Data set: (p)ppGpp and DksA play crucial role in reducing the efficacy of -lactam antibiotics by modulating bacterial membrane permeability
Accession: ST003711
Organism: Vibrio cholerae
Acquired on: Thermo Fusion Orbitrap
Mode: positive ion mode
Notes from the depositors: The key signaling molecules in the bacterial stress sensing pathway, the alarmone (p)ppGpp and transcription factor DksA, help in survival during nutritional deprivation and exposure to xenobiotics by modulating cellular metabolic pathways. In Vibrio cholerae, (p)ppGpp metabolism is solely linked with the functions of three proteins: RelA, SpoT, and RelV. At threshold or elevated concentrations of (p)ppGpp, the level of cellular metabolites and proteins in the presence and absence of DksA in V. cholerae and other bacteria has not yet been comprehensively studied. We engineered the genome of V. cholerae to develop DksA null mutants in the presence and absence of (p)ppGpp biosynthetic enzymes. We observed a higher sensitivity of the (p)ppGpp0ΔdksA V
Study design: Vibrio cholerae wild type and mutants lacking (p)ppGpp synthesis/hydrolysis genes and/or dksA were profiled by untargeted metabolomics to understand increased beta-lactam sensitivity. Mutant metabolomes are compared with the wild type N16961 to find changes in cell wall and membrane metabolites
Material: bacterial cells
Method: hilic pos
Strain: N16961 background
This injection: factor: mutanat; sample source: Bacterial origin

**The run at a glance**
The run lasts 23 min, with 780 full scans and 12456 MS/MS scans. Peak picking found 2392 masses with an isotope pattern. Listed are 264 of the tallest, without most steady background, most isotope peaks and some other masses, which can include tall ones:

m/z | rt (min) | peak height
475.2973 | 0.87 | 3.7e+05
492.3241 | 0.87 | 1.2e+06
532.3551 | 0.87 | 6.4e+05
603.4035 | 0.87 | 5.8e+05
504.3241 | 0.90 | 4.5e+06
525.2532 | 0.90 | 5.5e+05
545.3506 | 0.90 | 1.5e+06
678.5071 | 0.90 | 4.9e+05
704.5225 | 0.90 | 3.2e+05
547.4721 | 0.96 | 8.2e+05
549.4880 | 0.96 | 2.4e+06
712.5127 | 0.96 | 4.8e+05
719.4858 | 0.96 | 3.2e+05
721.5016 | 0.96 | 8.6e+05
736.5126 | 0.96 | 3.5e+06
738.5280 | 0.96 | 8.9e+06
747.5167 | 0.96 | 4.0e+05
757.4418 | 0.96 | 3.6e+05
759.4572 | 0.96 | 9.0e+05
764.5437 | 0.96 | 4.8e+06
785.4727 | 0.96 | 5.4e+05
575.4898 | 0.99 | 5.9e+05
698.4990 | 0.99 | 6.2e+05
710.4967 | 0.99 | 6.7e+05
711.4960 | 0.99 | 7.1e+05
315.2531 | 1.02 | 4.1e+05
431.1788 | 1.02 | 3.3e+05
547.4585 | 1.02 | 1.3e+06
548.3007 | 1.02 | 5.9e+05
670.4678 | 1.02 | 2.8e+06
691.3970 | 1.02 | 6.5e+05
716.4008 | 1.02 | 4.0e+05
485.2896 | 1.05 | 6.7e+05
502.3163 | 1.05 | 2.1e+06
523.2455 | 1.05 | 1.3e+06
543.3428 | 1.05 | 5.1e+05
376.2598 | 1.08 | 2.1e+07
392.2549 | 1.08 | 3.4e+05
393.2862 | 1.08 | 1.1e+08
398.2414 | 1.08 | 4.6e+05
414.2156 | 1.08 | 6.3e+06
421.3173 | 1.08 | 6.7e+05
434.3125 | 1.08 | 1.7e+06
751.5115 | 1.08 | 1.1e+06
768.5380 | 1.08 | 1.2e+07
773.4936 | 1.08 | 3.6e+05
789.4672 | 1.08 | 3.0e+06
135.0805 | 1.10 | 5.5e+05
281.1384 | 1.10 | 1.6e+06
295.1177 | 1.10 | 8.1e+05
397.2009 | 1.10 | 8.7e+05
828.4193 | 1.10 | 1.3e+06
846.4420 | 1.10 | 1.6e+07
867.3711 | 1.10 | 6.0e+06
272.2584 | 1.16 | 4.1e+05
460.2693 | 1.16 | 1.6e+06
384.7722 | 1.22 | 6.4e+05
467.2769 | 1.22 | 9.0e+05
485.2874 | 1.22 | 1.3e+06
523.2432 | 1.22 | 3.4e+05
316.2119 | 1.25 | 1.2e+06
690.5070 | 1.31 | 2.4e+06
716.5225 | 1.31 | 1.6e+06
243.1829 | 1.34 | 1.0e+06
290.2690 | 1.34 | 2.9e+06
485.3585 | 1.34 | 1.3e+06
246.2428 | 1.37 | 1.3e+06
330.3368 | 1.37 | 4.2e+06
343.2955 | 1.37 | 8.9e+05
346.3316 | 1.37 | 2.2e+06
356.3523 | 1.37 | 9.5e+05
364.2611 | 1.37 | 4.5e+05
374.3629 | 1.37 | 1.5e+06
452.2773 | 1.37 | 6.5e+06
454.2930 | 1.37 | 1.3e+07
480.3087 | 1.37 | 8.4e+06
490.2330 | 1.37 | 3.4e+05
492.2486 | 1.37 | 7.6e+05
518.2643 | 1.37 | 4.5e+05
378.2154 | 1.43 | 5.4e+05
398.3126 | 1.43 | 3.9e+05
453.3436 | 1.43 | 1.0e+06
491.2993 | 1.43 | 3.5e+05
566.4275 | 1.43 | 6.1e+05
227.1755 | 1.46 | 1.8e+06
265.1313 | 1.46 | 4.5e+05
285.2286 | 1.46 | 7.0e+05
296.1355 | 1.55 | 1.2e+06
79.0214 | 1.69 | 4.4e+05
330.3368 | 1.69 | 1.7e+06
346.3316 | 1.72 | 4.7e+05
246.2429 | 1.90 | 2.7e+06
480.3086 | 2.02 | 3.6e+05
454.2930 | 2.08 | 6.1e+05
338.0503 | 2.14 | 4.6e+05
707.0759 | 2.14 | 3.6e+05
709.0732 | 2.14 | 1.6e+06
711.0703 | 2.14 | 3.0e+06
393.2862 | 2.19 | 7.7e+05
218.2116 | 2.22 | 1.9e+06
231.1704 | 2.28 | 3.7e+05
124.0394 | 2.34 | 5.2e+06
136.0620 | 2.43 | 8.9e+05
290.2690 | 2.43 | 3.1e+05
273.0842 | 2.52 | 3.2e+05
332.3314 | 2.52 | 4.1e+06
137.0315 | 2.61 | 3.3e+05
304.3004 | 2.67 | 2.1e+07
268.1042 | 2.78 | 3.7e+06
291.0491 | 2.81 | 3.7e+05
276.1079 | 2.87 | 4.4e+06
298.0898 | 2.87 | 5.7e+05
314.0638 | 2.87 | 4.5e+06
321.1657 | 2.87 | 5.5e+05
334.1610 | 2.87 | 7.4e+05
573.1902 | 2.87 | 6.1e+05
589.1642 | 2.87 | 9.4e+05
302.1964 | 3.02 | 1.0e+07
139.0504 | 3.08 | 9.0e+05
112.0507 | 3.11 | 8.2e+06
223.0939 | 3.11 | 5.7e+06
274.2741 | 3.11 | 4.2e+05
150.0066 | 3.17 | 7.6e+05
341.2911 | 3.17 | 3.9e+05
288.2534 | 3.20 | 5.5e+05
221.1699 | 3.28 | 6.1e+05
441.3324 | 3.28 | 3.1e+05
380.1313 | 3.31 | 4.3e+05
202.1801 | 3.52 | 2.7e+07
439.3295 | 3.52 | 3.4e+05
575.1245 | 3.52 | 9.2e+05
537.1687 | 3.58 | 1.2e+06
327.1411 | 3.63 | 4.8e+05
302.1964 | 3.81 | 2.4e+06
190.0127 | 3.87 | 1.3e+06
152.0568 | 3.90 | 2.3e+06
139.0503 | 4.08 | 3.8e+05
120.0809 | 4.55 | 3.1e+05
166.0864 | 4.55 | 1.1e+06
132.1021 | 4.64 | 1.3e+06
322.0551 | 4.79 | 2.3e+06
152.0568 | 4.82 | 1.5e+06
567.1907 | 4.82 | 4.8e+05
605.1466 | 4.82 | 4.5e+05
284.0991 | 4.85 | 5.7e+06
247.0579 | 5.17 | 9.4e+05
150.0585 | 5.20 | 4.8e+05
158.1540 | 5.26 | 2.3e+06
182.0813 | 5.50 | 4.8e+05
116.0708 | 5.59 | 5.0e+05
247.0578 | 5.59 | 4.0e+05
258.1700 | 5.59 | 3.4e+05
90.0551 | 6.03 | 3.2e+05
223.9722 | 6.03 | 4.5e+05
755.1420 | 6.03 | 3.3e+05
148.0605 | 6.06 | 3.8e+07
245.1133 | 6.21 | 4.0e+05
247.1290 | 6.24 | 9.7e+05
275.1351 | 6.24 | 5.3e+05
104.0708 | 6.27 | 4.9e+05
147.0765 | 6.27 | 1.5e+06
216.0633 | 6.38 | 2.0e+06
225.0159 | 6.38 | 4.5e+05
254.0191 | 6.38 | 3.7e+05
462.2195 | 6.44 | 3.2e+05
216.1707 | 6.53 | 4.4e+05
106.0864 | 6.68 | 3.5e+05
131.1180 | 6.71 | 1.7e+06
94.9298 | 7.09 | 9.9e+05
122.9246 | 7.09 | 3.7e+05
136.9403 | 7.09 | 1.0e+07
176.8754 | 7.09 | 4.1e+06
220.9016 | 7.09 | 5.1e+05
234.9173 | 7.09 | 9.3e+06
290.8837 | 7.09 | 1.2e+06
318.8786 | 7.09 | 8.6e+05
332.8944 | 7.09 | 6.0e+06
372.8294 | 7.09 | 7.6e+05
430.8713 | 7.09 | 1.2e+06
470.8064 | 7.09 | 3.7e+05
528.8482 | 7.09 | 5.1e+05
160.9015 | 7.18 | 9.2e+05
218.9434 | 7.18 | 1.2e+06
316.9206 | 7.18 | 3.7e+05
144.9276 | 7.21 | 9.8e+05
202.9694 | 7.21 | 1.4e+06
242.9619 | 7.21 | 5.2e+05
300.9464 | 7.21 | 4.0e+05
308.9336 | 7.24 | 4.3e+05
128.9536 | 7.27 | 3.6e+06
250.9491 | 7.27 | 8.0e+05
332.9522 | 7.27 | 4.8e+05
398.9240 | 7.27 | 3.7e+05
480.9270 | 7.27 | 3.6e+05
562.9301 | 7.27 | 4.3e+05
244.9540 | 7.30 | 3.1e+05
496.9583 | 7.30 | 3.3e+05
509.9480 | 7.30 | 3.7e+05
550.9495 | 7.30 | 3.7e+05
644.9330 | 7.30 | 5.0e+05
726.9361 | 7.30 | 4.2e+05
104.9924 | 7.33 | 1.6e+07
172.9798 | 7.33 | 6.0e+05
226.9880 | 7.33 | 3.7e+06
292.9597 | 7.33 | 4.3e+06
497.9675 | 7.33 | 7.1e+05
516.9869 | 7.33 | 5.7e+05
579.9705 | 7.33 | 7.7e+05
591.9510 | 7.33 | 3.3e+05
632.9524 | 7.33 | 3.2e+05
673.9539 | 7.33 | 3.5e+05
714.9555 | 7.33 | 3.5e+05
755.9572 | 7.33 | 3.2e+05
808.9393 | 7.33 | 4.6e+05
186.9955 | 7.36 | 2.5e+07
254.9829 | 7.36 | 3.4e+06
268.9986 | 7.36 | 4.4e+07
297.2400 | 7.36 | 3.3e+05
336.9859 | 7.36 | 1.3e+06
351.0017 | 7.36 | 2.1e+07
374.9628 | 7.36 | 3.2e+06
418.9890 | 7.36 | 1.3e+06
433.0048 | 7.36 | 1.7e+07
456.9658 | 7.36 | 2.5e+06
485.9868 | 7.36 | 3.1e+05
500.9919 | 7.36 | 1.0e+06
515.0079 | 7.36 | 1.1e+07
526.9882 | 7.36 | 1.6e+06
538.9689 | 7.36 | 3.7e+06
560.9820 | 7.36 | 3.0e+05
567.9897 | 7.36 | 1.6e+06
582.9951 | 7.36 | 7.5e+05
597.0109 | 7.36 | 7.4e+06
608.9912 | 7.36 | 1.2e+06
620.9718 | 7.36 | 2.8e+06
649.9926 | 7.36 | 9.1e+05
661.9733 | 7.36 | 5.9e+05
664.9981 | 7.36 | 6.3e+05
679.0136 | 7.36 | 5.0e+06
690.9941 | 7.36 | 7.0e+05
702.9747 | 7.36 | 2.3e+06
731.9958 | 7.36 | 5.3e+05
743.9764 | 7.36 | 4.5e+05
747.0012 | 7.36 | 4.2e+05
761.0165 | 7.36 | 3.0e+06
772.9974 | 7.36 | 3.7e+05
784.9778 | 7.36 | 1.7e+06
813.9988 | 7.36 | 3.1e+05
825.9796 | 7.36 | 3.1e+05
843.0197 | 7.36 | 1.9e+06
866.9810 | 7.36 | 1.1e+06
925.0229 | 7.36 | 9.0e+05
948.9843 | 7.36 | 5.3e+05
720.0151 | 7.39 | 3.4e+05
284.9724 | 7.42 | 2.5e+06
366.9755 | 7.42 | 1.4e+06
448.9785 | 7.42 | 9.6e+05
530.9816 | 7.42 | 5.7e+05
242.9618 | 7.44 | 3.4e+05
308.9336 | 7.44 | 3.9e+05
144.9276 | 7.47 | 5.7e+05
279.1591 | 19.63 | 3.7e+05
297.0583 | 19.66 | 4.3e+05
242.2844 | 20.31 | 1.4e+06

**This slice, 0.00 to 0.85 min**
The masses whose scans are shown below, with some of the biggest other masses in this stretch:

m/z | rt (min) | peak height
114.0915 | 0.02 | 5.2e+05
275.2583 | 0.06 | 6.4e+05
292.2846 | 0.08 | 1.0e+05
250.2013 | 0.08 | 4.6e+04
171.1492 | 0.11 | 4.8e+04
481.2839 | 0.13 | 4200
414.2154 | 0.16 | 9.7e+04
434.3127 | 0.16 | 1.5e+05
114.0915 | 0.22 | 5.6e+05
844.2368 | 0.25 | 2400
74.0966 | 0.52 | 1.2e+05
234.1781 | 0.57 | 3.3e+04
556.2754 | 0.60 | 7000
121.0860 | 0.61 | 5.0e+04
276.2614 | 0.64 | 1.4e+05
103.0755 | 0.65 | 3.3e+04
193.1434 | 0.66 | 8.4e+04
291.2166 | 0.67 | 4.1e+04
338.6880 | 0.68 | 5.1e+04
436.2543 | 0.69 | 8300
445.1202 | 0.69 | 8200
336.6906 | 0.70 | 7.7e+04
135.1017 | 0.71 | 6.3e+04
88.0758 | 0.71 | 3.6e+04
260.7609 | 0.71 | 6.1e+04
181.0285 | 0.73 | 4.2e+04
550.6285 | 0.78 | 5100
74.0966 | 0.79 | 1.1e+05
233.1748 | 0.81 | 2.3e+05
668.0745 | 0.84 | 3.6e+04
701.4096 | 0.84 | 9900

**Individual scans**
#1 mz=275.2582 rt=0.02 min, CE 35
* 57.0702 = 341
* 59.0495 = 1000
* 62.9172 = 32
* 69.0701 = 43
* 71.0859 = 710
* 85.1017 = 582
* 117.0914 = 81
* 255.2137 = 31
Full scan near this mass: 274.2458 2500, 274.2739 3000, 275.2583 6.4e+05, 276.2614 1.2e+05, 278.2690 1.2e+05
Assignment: Ion C16H35O3+, likely [M+H]+ of C16H34O3; structure open. (p = 0.99).
Possible structures for C16H34O3 [M+H]+ (probability):
0.11 1-(1-decoxypropan-2-yloxy)propan-2-ol, CCCCCCCCCCOCC(C)OCC(C)O
0.08 CC(C)CCCC(C)CCOCC(C)OCC(C)O (in silico)
0.81 not listed
Fragment ions:
117.0914 C6H13O2+
85.1017 C6H13+
71.0859 C5H11+
69.0701 C5H9+
59.0495 C3H7O+
57.0702 C4H9+

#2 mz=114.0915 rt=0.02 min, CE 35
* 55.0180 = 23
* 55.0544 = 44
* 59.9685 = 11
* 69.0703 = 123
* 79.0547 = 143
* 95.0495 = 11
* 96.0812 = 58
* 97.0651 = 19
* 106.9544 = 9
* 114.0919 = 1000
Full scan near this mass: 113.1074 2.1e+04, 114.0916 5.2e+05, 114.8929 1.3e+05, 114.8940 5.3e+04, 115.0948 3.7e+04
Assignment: Composition C6H12NO+; not identified further. (p = 1.00).
Fragment ions:
114.0919 C6H12NO+ precursor
97.0651 C6H9O+
96.0812 C6H10N+
79.0547 C6H7+
69.0703 C5H9+
55.0544 C4H7+
55.0180 C3H3O+

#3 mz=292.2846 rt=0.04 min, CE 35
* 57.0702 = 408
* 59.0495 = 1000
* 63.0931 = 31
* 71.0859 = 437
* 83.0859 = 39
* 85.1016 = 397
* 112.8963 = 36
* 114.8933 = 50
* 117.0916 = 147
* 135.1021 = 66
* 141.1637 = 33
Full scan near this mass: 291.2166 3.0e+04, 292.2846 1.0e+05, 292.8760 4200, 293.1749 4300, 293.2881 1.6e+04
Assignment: Ion C16H38NO3+, likely [M+NH4]+ of C16H34O3; structure open. (p = 0.95).
Fragment ions:
135.1021 C6H15O3+
117.0916 C6H13O2+
85.1016 C6H13+
71.0859 C5H11+
59.0495 C3H7O+
57.0702 C4H9+

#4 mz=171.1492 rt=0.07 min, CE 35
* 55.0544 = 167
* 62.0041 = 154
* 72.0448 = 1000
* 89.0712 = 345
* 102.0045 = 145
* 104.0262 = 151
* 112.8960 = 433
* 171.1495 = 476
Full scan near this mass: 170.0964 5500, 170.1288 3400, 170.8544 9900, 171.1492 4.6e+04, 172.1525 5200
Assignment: Ion C9H19N2O+, likely [M+H]+ of C9H18N2O; structure open. (p = 0.94).
Possible structures for C9H18N2O [M+H]+ (probability):
0.19 3-Cyclohexyl-1,1-dimethylurea, CN(C)C(=O)NC1CCCCC1
0.81 not listed
Fragment ions:
171.1495 C9H19N2O+ precursor
89.0712 C3H9N2O+
72.0448 C3H6NO+
55.0544 C4H7+

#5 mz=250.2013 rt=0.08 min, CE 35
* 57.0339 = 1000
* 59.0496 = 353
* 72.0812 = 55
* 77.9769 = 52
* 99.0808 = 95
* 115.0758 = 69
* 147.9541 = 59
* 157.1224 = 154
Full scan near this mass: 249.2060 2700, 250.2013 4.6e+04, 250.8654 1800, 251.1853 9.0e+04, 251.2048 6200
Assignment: Best ion formula, uncertain: C12H28NO4+. (p = 0.67).
Fragment ions:
157.1224 C9H17O2+
115.0758 C6H11O2+
99.0808 C6H11O+
59.0496 C3H7O+
57.0339 C3H5O+

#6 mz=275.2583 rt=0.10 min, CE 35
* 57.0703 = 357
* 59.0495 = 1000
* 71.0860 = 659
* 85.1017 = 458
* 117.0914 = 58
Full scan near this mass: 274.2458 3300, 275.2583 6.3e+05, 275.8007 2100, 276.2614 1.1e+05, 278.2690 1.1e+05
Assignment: Ion C16H35O3+, likely [M+H]+ of C16H34O3; structure open. (p = 0.99).
Possible structures for C16H34O3 [M+H]+ (probability):
0.11 1-(1-decoxypropan-2-yloxy)propan-2-ol, CCCCCCCCCCOCC(C)OCC(C)O
0.08 CC(C)CCCC(C)CCOCC(C)OCC(C)O (in silico)
0.81 not listed
Fragment ions:
117.0914 C6H13O2+
85.1017 C6H13+
71.0860 C5H11+
59.0495 C3H7O+
57.0703 C4H9+

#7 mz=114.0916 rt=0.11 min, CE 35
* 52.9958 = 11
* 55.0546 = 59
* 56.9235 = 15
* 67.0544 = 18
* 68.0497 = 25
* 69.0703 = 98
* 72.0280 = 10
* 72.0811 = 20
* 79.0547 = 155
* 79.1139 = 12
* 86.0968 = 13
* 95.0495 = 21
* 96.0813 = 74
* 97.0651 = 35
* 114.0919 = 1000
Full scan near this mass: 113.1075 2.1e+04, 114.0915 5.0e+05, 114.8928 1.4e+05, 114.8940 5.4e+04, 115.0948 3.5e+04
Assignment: Composition C6H12NO+; not identified further. (p = 1.00).
Fragment ions:
114.0919 C6H12NO+ precursor
97.0651 C6H9O+
96.0813 C6H10N+
86.0968 C5H12N+
79.0547 C6H7+
72.0811 C4H10N+
69.0703 C5H9+
68.0497 C4H6N+
67.0544 C5H7+
55.0546 C4H7+

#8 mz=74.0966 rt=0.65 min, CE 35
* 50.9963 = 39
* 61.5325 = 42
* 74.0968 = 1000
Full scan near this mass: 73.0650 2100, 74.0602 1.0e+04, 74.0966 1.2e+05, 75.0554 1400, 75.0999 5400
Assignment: Best ion formula, uncertain: C4H12N+. May be an in-source fragment.

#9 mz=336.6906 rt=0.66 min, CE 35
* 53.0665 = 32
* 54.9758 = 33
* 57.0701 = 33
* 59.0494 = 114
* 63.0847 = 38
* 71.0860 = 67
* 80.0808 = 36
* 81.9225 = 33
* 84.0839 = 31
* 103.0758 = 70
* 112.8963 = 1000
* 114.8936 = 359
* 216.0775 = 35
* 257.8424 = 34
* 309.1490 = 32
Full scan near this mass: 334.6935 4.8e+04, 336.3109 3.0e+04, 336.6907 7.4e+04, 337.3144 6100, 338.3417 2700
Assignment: Reads as inorganic or metal-containing ion. (p = 0.80)

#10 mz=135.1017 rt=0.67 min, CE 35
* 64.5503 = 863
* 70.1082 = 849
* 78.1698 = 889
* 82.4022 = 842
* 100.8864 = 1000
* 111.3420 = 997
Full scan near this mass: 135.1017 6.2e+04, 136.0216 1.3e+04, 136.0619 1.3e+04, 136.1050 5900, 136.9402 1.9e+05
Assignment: Composition C6H15O3+; not identified further. This scan alone may not settle the call. Some main peaks are unassigned, so the spectrum may be mixed.

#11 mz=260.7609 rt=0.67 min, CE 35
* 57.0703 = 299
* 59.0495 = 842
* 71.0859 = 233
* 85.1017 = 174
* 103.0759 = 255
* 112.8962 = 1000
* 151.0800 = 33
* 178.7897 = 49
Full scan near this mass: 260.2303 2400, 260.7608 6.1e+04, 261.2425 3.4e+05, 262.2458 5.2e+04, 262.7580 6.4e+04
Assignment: No confident match or formula. The spectrum may be mixed.

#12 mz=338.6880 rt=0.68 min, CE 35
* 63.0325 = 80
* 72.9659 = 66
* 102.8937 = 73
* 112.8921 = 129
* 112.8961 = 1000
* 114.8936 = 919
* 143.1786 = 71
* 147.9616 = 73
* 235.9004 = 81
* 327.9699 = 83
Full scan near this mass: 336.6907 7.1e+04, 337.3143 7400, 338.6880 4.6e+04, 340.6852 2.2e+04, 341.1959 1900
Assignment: Reads as inorganic or metal-containing ion. (p = 0.80)

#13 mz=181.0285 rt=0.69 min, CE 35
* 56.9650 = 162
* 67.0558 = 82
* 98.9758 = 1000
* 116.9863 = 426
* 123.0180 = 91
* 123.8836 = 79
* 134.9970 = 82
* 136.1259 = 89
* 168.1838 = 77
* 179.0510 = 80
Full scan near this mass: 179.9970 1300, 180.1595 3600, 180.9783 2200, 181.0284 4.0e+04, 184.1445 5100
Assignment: Reads as inorganic or metal-containing ion. (p = 0.80)

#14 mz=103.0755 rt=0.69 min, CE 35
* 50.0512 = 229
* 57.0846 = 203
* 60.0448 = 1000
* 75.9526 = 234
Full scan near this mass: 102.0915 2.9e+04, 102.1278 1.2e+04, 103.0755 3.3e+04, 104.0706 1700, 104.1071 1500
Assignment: Ion C5H11O2+, likely [M+H]+ of C5H10O2; structure open. Some main peaks are unassigned, so the spectrum may be mixed.

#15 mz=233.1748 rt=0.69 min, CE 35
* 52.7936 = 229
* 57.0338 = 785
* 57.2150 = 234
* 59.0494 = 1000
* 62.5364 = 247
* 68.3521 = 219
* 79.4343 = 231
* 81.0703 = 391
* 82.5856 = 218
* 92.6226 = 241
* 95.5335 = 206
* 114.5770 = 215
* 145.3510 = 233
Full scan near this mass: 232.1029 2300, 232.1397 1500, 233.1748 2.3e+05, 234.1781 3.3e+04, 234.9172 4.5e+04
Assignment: Composition C12H25O4+; not identified further. Some main peaks are unassigned, so the spectrum may be mixed.

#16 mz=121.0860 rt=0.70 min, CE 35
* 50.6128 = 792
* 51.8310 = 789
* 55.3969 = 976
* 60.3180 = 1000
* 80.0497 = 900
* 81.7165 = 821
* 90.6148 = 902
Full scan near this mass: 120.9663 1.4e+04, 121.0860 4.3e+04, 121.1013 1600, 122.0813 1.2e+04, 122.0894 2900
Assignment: Best ion formula, uncertain: C5H13O3+. This scan alone may not settle the call. Some main peaks are unassigned, so the spectrum may be mixed.

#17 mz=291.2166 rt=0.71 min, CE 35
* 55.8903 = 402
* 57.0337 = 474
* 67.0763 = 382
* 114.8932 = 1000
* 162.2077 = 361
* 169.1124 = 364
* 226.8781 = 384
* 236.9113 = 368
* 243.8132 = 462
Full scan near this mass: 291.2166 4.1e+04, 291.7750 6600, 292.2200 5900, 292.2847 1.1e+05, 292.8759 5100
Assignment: Composition C15H31O5+; not identified further. This scan alone may not settle the call. Some main peaks are unassigned, so the spectrum may be mixed.

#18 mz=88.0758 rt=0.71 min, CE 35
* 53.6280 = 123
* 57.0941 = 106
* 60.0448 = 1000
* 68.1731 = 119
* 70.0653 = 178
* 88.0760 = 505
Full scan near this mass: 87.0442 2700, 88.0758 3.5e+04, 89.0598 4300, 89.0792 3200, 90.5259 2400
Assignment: Ion C4H10NO+, likely [M+H]+ of C4H9NO; structure open. (p = 0.78).
Possible structures for C4H9NO [M+H]+ (probability):
0.27 N-ethylacetamide, CCNC(C)=O
0.08 Butyramide, CCCC(N)=O
0.65 not listed
Fragment ions:
88.0760 C4H10NO+ precursor
70.0653 C4H8N+
60.0448 C2H6NO+

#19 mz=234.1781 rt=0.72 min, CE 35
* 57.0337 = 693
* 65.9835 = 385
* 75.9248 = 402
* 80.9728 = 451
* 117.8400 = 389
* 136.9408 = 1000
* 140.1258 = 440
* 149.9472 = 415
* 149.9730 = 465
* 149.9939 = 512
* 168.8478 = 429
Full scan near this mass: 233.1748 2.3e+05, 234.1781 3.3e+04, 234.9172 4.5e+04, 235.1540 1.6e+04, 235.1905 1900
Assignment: Composition C12H25O4+; not identified further. The selected precursor is its M+1 isotope peak. The spectrum may be mixed.

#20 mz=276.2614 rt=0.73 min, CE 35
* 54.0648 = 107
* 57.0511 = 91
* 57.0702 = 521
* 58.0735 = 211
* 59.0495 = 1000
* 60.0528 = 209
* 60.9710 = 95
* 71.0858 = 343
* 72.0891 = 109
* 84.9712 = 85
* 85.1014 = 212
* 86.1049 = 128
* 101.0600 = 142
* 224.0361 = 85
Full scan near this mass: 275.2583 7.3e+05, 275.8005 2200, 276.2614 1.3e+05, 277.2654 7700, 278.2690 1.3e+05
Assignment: Ion C16H35O3+, likely [M+H]+ of C16H34O3; structure open. The selected precursor is its M+1 isotope peak. (p = 0.92)

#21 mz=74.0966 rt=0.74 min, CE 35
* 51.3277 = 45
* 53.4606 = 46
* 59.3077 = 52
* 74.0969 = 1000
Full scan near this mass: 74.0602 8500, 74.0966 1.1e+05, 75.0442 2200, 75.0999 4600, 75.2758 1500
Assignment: Best ion formula, uncertain: C4H12N+. May be an in-source fragment.

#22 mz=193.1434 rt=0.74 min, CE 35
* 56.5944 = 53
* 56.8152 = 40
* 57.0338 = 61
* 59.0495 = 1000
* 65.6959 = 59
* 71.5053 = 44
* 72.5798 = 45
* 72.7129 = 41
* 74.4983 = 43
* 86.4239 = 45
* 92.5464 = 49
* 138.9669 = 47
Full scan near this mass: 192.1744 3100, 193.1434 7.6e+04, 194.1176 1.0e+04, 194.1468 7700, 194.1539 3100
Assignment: Composition C9H21O4+; not identified further. (p = 0.98).
Fragment ions:
59.0495 C3H7O+
57.0338 C3H5O+

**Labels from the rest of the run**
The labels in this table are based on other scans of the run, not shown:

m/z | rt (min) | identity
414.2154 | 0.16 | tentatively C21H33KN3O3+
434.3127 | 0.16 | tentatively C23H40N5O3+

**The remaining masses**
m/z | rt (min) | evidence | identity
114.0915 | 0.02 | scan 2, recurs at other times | C6H12NO+ (perhaps background, or a peak's tail)
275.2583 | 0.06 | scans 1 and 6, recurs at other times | probably C16H34O3 [M+H]+ (perhaps background, or a peak's tail)
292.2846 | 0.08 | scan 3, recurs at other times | probably C16H34O3 [M+NH4]+ (perhaps background, or a peak's tail)
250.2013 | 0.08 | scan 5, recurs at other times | tentatively C12H28NO4+ (perhaps background, or a peak's tail)
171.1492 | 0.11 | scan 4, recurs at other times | probably C9H18N2O [M+H]+ (perhaps background, or a peak's tail)
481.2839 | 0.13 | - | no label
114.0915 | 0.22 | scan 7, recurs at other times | C6H12NO+ (perhaps background, or a peak's tail)
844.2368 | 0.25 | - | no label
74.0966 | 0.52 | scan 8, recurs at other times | tentatively C4H12N+ (perhaps background, or a peak's tail)
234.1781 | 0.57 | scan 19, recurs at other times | perhaps an isotope peak of C12H25O4+ (perhaps background, or a peak's tail)
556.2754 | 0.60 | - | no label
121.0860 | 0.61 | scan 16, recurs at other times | tentatively C5H13O3+ (the spectrum may be mixed) (perhaps background, or a peak's tail)
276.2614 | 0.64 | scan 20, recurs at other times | perhaps an isotope peak of C16H35O3+ (perhaps background, or a peak's tail)
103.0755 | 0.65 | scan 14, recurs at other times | probably C5H10O2 [M+H]+ (the spectrum may be mixed) (perhaps background, or a peak's tail)
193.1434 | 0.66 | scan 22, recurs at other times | C9H21O4+ (perhaps background, or a peak's tail)
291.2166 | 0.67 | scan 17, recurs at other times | probably C15H31O5+ (the spectrum may be mixed) (perhaps background, or a peak's tail)
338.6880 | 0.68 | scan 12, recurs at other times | probably an inorganic or metal-containing ion (perhaps background, or a peak's tail)
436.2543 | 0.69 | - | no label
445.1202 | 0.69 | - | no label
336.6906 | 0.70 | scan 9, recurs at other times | probably an inorganic or metal-containing ion (perhaps background, or a peak's tail)
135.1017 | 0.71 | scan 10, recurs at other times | probably C6H15O3+ (the spectrum may be mixed) (perhaps background, or a peak's tail)
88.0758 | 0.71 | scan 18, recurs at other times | probably C4H9NO [M+H]+ (perhaps background, or a peak's tail)
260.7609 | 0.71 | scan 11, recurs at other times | no label (perhaps background, or a peak's tail)
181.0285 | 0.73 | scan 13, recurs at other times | probably an inorganic or metal-containing ion (perhaps background, or a peak's tail)
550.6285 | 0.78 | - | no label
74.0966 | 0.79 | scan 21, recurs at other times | tentatively C4H12N+ (perhaps background, or a peak's tail)
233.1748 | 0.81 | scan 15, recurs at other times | probably C12H25O4+ (the spectrum may be mixed) (perhaps background, or a peak's tail)
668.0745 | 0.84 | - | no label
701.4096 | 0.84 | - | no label